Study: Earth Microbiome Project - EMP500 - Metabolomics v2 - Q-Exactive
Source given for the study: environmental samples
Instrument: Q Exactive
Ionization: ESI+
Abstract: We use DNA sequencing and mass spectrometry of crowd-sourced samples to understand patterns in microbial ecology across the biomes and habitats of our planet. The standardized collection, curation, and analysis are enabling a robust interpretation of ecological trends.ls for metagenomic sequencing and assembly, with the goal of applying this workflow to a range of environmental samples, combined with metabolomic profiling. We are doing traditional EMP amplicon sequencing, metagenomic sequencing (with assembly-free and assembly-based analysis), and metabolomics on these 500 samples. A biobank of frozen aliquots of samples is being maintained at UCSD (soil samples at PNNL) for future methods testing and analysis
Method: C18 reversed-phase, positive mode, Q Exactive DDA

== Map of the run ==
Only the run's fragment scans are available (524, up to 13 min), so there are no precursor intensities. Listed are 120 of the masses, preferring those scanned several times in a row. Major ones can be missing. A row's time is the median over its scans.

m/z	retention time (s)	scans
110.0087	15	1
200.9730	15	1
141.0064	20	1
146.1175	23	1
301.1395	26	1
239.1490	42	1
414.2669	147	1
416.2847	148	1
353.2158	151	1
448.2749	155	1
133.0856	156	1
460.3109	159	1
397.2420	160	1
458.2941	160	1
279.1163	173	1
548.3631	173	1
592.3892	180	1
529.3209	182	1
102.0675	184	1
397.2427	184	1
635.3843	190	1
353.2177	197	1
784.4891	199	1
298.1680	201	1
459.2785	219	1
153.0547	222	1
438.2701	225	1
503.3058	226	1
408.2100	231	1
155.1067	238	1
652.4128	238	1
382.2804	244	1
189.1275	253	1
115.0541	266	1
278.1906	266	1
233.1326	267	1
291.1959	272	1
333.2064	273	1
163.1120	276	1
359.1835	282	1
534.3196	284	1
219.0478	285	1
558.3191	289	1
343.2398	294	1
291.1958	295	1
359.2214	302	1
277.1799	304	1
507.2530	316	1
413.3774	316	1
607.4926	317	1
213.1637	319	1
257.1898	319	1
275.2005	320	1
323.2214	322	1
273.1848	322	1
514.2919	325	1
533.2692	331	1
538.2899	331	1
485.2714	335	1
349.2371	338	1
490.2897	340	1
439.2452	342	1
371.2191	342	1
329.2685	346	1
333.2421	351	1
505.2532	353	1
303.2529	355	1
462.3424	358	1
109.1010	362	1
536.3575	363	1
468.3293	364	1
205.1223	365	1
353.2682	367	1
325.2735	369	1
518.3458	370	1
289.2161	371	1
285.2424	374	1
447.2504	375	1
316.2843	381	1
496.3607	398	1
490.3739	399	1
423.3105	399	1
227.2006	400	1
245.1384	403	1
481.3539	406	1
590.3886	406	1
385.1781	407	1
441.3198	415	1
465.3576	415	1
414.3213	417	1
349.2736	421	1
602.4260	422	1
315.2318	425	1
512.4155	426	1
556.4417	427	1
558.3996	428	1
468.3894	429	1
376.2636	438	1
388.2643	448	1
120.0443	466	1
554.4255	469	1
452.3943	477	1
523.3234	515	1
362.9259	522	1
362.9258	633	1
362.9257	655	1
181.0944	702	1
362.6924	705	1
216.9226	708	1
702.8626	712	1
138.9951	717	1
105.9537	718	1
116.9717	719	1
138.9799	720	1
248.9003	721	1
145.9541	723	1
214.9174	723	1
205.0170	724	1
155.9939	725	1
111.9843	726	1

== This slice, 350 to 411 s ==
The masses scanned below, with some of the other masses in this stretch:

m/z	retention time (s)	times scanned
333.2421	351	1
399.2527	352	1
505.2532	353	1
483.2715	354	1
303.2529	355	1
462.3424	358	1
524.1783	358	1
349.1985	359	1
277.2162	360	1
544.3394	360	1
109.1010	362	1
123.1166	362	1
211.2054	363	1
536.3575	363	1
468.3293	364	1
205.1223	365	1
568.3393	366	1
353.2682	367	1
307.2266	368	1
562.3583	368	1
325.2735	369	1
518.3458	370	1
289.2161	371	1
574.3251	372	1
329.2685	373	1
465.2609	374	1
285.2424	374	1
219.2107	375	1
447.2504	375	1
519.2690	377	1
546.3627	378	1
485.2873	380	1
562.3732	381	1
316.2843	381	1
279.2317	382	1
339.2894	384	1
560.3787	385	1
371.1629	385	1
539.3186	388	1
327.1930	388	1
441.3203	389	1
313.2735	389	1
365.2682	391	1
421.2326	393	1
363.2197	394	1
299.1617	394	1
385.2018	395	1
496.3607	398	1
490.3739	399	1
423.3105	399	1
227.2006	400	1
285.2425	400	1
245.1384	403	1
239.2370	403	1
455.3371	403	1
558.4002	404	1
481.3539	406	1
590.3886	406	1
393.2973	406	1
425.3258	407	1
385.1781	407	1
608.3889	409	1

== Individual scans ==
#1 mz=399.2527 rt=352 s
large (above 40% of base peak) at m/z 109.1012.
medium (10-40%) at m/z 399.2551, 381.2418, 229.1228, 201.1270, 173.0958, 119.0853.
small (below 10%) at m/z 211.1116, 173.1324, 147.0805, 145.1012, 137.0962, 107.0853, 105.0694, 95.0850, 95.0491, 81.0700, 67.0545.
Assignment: Ion formula C25H35O4+; adduct and structure open. Estimated probability 0.97. Class: Prenol lipids.
Fragment ions:
- 67.0545: C5H7+
- 81.0700: C6H9+
- 95.0491: C6H7O+
- 95.0850: C7H11+
- 105.0694: C8H9+
- 107.0853: C8H11+
- 109.1012: C8H13+
- 119.0853: C9H11+
- 137.0962: C9H13O+
- 145.1012: C11H13+
- 147.0805: C10H11O+
- 173.0958: C12H13O+
- 173.1324: C13H17+
- 201.1270: C14H17O+
- 211.1116: C15H15O+
- 229.1228: C15H17O2+
- 381.2418: C25H33O3+ loss of H2O
- 399.2551: precursor

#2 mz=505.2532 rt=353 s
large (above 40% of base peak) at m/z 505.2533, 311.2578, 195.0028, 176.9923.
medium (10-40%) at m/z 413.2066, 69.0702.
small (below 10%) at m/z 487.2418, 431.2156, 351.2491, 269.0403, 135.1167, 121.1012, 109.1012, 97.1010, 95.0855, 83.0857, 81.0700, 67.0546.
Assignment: [M+Na]+ of LPG 16:1, C22H43O9P. Estimated probability 0.97.
Fragment ions:
- 67.0546: C5H7+
- 69.0702: C5H9+
- 81.0700: C6H9+
- 83.0857: C6H11+
- 95.0855: C7H11+
- 97.1010: C7H13+
- 109.1012: C8H13+
- 121.1012: C9H13+
- 135.1167: C10H15+
- 176.9923: C3H7NaO5P+
- 195.0028: C3H9NaO6P+
- 269.0403: C6H15NaO8P+
- 311.2578: C19H35O3+
- 413.2066: C19H35NaO6P+ loss of C3H8O3
- 487.2418: C22H41NaO8P+ loss of H2O
- 505.2533: precursor

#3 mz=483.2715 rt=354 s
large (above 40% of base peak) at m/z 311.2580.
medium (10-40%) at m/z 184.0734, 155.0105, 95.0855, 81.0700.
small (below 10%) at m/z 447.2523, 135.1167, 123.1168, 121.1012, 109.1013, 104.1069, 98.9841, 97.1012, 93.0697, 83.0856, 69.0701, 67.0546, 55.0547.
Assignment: Comes out with scan 2, and the two masses fit one molecule, C22H43O9P, as [M+Na]+ there and [M+H]+ here. That would make the ion C22H44O9P+.
Fragment ions:
- 55.0547: C4H7+
- 67.0546: C5H7+
- 69.0701: C5H9+
- 81.0700: C6H9+
- 83.0856: C6H11+
- 93.0697: C7H9+
- 95.0855: C7H11+
- 97.1012: C7H13+
- 98.9841: H4O4P+
- 109.1013: C8H13+
- 121.1012: C9H13+
- 123.1168: C9H15+
- 135.1167: C10H15+
- 155.0105: C3H8O5P+
- 311.2580: C19H35O3+

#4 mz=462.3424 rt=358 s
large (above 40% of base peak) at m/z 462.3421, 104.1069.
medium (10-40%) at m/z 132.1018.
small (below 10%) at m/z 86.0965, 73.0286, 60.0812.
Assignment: Ion formula C24H48NO7+; adduct and structure open. Estimated probability 0.90.
Fragment ions:
- 104.1069: C5H14NO+
- 132.1018: C6H14NO2+
- 462.3421: precursor

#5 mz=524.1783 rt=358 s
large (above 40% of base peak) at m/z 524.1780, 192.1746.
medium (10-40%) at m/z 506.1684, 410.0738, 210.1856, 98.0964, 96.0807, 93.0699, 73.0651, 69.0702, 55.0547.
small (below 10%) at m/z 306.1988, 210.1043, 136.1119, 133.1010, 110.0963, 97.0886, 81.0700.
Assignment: Precursor loses H2O to 506.1684. Low-mass fragments fit 136.1119 C9H14N+, 133.1010 C10H13+, 110.0963 C7H12N+, 98.0964 C6H12N+, 96.0807 C6H10N+, 93.0699 C7H9+, 81.0700 C6H9+, 73.0651 C4H9O+, 69.0702 C5H9+, 55.0547 C4H7+. Ranked ion formulas (unconfirmed): C21H34NO12S+ 0.14. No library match.

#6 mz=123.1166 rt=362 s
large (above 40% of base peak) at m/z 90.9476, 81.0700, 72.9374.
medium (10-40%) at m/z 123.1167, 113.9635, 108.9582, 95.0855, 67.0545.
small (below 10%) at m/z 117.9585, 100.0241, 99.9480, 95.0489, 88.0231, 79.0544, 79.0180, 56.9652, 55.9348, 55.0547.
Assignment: Ion formula C9H15+; adduct and structure open. A better scan would help confirm this.

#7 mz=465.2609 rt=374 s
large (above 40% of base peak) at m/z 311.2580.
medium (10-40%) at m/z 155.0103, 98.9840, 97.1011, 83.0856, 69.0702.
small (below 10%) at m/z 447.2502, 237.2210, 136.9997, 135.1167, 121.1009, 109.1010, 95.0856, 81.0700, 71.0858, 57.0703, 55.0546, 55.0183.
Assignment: Tentatively the lipid LPG 16:1 (C22H43O9P, [M+H-H2O]+). Estimated probability 0.60.
Fragment ions:
- 55.0183: C3H3O+
- 55.0546: C4H7+
- 57.0703: C4H9+
- 69.0702: C5H9+
- 71.0858: C5H11+
- 81.0700: C6H9+
- 83.0856: C6H11+
- 95.0856: C7H11+
- 97.1011: C7H13+
- 98.9840: H4O4P+
- 109.1010: C8H13+
- 121.1009: C9H13+
- 135.1167: C10H15+
- 136.9997: C3H6O4P+
- 155.0103: C3H8O5P+
- 237.2210: C16H29O+
- 311.2580: C19H35O3+
- 447.2502: C22H40O7P+ loss of H2O

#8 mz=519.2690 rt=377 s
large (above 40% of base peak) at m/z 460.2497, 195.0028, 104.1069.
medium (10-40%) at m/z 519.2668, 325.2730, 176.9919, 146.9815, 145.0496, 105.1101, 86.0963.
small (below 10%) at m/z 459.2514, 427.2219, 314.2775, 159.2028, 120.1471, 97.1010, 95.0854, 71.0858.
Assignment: Low-mass fragments fit 145.0496 C6H9O4+, 104.1069 C5H14NO+, 97.1010 C7H13+, 95.0854 C7H11+, 86.0963 C5H12N+, 71.0858 C5H11+. Formula: undetermined. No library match.

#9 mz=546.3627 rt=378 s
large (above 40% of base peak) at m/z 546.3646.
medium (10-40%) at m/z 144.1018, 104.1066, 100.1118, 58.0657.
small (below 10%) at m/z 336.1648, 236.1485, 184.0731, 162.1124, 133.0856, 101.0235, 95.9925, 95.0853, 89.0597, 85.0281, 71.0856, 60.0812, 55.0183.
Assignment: Low-mass fragments fit 162.1124 C7H16NO3+, 144.1018 C7H14NO2+, 133.0856 C6H13O3+, 104.1066 C5H14NO+, 101.0235 C4H5O3+, 100.1118 C6H14N+, 95.0853 C7H11+, 89.0597 C4H9O2+, 85.0281 C4H5O2+, 71.0856 C5H11+, 60.0812 C3H10N+, 55.0183 C3H3O+. Formula: undetermined. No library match.

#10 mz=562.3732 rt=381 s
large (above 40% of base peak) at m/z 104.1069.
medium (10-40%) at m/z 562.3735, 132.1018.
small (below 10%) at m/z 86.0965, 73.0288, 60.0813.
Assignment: [M+H]+ of C32H51NO7; a weak lead is LDGCC 22:6, CCC=CCC=CCC=CCC=CCC=CCC=CCCC(=O)OCC(O)COC(OCC[N+](C)(C)C)C(=O)[O-] or something close to it. Estimated probability 0.66. Class: Glycerolipids.
Fragment ions:
- 60.0813: C3H10N+
- 104.1069: C5H14NO+
- 132.1018: C6H14NO2+
- 562.3735: precursor

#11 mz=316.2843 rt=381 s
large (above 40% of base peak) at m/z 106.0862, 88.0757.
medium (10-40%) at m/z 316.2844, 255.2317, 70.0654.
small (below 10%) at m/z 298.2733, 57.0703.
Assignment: Likely N,N-bis(2-hydroxyethyl)tetradecanamide, CCCCCCCCCCCCCC(=O)N(CCO)CCO or a close isomer (C18H37NO3, [M+H]+). Estimated probability 0.73. Class: Fatty Acyls.
Fragment ions:
- 70.0654: C4H8N+
- 88.0757: C4H10NO+
- 106.0862: C4H12NO2+
- 255.2317: C16H31O2+ loss of C2H7NO
- 316.2844: precursor

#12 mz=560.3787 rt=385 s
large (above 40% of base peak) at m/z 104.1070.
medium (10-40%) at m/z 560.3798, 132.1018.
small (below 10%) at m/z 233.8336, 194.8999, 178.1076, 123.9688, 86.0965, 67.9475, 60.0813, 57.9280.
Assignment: Ranked ion formulas (unconfirmed): C29H54NO9+ 0.66. If C29H54NO9+: fragment formulas: 178.1076 C7H16NO4+, 132.1018 C6H14NO2+, 104.1070 C5H14NO+, 60.0813 C3H10N+. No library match.

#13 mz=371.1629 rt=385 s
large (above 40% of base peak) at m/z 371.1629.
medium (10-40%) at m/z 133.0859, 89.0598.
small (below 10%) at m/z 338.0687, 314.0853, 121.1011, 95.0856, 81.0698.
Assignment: Low-mass fragments fit 133.0859 C6H13O3+, 121.1011 C9H13+, 95.0856 C7H11+, 89.0598 C4H9O2+, 81.0698 C6H9+. Formula: undetermined. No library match.

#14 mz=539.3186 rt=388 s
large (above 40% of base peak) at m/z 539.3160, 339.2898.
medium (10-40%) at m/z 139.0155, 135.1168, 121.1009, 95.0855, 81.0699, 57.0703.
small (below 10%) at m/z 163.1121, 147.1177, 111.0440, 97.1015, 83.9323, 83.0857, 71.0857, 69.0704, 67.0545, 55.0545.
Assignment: Low-mass fragments fit 163.1121 C11H15O+, 135.1168 C10H15+, 121.1009 C9H13+, 111.0440 C6H7O2+, 97.1015 C7H13+, 95.0855 C7H11+, 83.0857 C6H11+, 81.0699 C6H9+, 71.0857 C5H11+, 69.0704 C5H9+, 67.0545 C5H7+, 57.0703 C4H9+, 55.0545 C4H7+. Formula: undetermined. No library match.

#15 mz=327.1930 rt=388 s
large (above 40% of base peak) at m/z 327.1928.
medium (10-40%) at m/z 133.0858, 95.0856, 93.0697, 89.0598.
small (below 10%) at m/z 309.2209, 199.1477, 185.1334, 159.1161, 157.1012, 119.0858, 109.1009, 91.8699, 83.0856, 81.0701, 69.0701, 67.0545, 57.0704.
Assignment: Tentative composition C19H28NaO3+. Estimated probability 0.70.
Fragment ions:
- 57.0704: C4H9+
- 67.0545: C5H7+
- 69.0701: C5H9+
- 81.0701: C6H9+
- 83.0856: C6H11+
- 93.0697: C7H9+
- 95.0856: C7H11+
- 109.1009: C8H13+
- 119.0858: C9H11+
- 157.1012: C12H13+
- 159.1161: C12H15+
- 185.1334: C14H17+
- 199.1477: C15H19+
- 327.1928: precursor
Chance of each structure for C19H28O3 [M+Na]+:
- 11beta,17beta-dihydroxyandrost-4-ene-3-one, CC12CCC(=O)C=C1CCC1C2C(O)CC2(C)C(O)CCC12 22%
- 6beta-hydroxytestosterone, CC12CCC(=O)C=C1C(O)CC1C2CCC2(C)C(O)CCC12 9%
- 2-hydroxytestosterone, CC12CC(O)C(=O)C=C1CCC1C2CCC2(C)C(O)CCC12 4%
- something else 65%

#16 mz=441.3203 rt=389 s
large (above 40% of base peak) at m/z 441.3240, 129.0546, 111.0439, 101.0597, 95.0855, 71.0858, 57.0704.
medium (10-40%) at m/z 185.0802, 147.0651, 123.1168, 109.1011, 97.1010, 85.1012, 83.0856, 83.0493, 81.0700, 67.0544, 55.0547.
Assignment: Ranked ion formulas (unconfirmed): C25H45O6+ 0.81. If right, neutral C25H44O6, [M+H]+. If C25H45O6+: fragment formulas: 185.0802 C9H13O4+, 147.0651 C6H11O4+, 129.0546 C6H9O3+, 123.1168 C9H15+, 111.0439 C6H7O2+, 109.1011 C8H13+, 101.0597 C5H9O2+, 97.1010 C7H13+, 95.0855 C7H11+, 85.1012 C6H13+, 83.0856 C6H11+, 83.0493 C5H7O+, 81.0700 C6H9+, 71.0858 C5H11+, 67.0544 C5H7+, 57.0704 C4H9+, 55.0547 C4H7+. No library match.

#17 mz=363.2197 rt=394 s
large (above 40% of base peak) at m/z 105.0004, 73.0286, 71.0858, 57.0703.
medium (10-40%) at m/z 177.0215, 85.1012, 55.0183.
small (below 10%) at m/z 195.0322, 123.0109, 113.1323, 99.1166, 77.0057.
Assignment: Tentative composition C18H35O5S+. Estimated probability 0.80.
Fragment ions:
- 55.0183: C3H3O+
- 57.0703: C4H9+
- 71.0858: C5H11+
- 73.0286: C3H5O2+
- 85.1012: C6H13+
- 105.0004: C3H5O2S+
- 177.0215: C6H9O4S+
Chance of each structure for C18H34O5S [M+H]+:
- CCCCCCCCCCCCOC(=O)CCS(=O)CCC(=O)O (in silico) 17%
- something else 83%

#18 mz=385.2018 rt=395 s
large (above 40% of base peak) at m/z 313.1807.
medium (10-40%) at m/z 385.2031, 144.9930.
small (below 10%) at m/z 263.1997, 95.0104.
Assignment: Tentative composition C18H34NaO5S+. Estimated probability 0.71.
Fragment ions:
- 95.0104: C3H4NaO2+
- 144.9930: C3H6NaO3S+
- 263.1997: C17H27O2+
- 313.1807: C15H30NaO3S+ loss of C3H4O2
- 385.2031: precursor
Chance of each structure for C18H34O5S [M+Na]+:
- CCCCCCCCCCCCOC(=O)CCS(=O)CCC(=O)O (in silico) 13%
- something else 87%

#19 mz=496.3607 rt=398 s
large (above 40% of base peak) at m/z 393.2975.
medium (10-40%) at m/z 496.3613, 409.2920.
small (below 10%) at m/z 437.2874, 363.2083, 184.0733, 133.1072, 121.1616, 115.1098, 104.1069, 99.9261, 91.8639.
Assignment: Tentative composition C26H51NNaO6+. A better scan would help confirm this. Estimated probability 0.70.
Fragment ions:
- 393.2975: C22H42NaO4+
- 409.2920: C22H42NaO5+ loss of C4H9NO
- 437.2874: C23H42NaO6+ loss of C3H9N
- 496.3613: precursor

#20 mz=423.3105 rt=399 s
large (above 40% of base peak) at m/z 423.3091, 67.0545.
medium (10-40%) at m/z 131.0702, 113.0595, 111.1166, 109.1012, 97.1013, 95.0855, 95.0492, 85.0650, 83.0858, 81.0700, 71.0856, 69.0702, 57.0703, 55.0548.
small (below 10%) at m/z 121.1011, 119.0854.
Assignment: Tentative composition C25H43O5+. A better scan would help confirm this. Estimated probability 0.90.
Fragment ions:
- 55.0548: C4H7+
- 57.0703: C4H9+
- 67.0545: C5H7+
- 69.0702: C5H9+
- 71.0856: C5H11+
- 81.0700: C6H9+
- 83.0858: C6H11+
- 85.0650: C5H9O+
- 95.0492: C6H7O+
- 95.0855: C7H11+
- 97.1013: C7H13+
- 109.1012: C8H13+
- 111.1166: C8H15+
- 113.0595: C6H9O2+
- 119.0854: C9H11+
- 121.1011: C9H13+
- 131.0702: C6H11O3+
- 423.3091: precursor

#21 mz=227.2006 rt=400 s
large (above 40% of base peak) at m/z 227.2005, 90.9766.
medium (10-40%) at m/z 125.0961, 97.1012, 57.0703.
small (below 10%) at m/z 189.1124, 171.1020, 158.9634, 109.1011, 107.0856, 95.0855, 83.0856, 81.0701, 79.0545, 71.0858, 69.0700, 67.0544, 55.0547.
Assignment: Ion formula C14H27O2+; adduct and structure open.

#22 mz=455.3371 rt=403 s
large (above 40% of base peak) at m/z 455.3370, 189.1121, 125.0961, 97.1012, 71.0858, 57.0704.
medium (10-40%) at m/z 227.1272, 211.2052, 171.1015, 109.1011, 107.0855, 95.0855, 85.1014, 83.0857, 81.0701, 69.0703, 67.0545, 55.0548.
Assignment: Ranked ion formulas (unconfirmed): C26H47O6+ 0.78. If right, neutral C26H46O6, [M+H]+. If C26H47O6+: fragment formulas: 227.1272 C12H19O4+, 211.2052 C14H27O+, 189.1121 C9H17O4+, 171.1015 C9H15O3+, 125.0961 C8H13O+, 109.1011 C8H13+, 107.0855 C8H11+, 97.1012 C7H13+, 95.0855 C7H11+, 85.1014 C6H13+, 83.0857 C6H11+, 81.0701 C6H9+, 71.0858 C5H11+, 69.0703 C5H9+, 67.0545 C5H7+, 57.0704 C4H9+, 55.0548 C4H7+. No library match. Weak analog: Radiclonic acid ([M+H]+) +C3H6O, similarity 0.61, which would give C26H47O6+.

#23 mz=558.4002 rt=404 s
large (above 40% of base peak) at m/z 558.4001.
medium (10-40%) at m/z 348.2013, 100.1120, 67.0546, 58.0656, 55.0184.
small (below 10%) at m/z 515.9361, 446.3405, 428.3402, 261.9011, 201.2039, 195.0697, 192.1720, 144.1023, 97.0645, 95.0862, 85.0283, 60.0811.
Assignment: Tentative composition C30H56NO8+. This ion alone may not settle the call. Estimated probability 0.70.
Fragment ions:
- 55.0184: C3H3O+
- 67.0546: C5H7+
- 85.0283: C4H5O2+
- 95.0862: C7H11+
- 97.0645: C6H9O+
- 348.2013: C16H30NO7+
- 558.4001: precursor

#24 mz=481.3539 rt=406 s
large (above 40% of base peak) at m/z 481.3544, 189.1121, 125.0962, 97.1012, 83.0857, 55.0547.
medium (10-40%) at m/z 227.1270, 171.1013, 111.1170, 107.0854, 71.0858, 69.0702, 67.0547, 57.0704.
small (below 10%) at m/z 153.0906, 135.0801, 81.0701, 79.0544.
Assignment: Tentative composition C28H49O6+. Estimated probability 0.81.
Fragment ions:
- 55.0547: C4H7+
- 57.0704: C4H9+
- 67.0547: C5H7+
- 69.0702: C5H9+
- 71.0858: C5H11+
- 79.0544: C6H7+
- 81.0701: C6H9+
- 83.0857: C6H11+
- 97.1012: C7H13+
- 107.0854: C8H11+
- 111.1170: C8H15+
- 125.0962: C8H13O+
- 135.0801: C9H11O+
- 153.0906: C9H13O2+
- 171.1013: C9H15O3+
- 189.1121: C9H17O4+
- 227.1270: C12H19O4+
- 481.3544: precursor

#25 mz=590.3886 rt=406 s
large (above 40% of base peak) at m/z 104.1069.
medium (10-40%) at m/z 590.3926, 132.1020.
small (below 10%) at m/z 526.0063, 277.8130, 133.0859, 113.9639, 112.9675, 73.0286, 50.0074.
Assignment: Low-mass fragments fit 133.0859 C6H13O3+, 132.1020 C6H14NO2+, 104.1069 C5H14NO+, 73.0286 C3H5O2+. Ranked ion formulas (unconfirmed): C30H56NO10+ 0.22; C34H56NO5S+ 0.14. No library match.

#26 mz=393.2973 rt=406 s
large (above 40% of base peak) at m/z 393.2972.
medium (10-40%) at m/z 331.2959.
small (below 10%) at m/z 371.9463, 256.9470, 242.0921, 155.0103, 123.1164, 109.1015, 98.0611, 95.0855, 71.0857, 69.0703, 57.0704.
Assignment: Tentative composition C22H42NaO4+. This ion alone may not settle the call. Estimated probability 0.67.
Fragment ions:
- 57.0704: C4H9+
- 69.0703: C5H9+
- 71.0857: C5H11+
- 95.0855: C7H11+
- 109.1015: C8H13+
- 123.1164: C9H15+
- 331.2959: C21H40NaO+ loss of CH2O3
- 393.2972: precursor

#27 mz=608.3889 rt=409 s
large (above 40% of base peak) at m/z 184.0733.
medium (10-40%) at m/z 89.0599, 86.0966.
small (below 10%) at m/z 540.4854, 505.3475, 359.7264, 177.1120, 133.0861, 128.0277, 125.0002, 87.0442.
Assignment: Low-mass fragments fit 133.0861 C6H13O3+, 89.0599 C4H9O2+, 86.0966 C5H12N+. Formula: undetermined. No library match.

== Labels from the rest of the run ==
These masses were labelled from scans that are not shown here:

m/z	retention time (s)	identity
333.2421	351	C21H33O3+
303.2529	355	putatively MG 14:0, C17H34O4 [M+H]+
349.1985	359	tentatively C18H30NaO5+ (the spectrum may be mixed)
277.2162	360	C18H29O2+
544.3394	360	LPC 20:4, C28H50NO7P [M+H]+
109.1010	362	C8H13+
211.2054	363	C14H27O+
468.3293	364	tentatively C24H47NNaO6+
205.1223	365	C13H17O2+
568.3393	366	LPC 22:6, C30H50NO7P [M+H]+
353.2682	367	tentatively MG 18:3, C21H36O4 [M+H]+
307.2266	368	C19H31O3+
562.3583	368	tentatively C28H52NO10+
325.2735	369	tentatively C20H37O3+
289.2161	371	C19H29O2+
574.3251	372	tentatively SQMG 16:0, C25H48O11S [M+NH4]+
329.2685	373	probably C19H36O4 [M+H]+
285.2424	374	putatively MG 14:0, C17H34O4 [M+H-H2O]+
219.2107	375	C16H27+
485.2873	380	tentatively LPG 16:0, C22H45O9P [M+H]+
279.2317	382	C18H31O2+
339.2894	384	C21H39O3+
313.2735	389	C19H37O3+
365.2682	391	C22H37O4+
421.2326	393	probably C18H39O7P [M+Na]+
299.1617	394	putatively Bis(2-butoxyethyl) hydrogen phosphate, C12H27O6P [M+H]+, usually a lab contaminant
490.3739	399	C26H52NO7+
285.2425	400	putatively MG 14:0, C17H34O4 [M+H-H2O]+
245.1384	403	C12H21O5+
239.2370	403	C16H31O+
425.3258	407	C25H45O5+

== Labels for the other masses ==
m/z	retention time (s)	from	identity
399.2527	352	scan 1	C25H35O4+
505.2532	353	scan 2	LPG 16:1, C22H43O9P [M+Na]+
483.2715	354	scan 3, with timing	probably [M+H]+ of the molecule that gives 505.2532 (LPG 16:1)
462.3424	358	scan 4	C24H48NO7+
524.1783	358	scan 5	unlabelled
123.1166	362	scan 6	probably C9H15+
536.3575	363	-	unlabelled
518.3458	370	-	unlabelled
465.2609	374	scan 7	tentatively LPG 16:1, C22H43O9P [M+H-H2O]+
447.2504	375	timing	probably [M+H-2H2O]+ of the molecule that gives 465.2609 (tentatively LPG 16:1)
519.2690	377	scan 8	unlabelled
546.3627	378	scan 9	unlabelled
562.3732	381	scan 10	tentatively LDGCC 22:6 or an isomer, C32H51NO7 [M+H]+
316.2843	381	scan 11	likely N,N-bis(2-hydroxyethyl)tetradecanamide or an isomer, C18H37NO3 [M+H]+, usually a lab contaminant
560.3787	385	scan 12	unlabelled
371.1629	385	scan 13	unlabelled
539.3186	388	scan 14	unlabelled
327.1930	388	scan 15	tentatively C19H28NaO3+
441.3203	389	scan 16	unlabelled
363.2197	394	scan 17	tentatively C18H35O5S+
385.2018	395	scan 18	tentatively C18H34NaO5S+
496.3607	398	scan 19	tentatively C26H51NNaO6+
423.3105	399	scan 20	tentatively C25H43O5+
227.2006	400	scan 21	probably C14H27O2+
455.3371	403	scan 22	unlabelled
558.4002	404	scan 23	tentatively C30H56NO8+
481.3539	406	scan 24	tentatively C28H49O6+
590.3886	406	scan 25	unlabelled
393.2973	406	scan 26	tentatively C22H42NaO4+
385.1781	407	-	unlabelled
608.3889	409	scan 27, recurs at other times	unlabelled (perhaps background, or a peak's tail)

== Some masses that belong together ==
- At 353 s, 2 masses probably come from one molecule, LPG 16:1 (C22H43O9P): 505.2532 [M+Na]+ and 483.2715 [M+H]+.
- At 374 s, 2 masses probably come from one molecule, tentatively LPG 16:1 (C22H43O9P): 465.2609 [M+H-H2O]+ and 447.2504 [M+H-2H2O]+.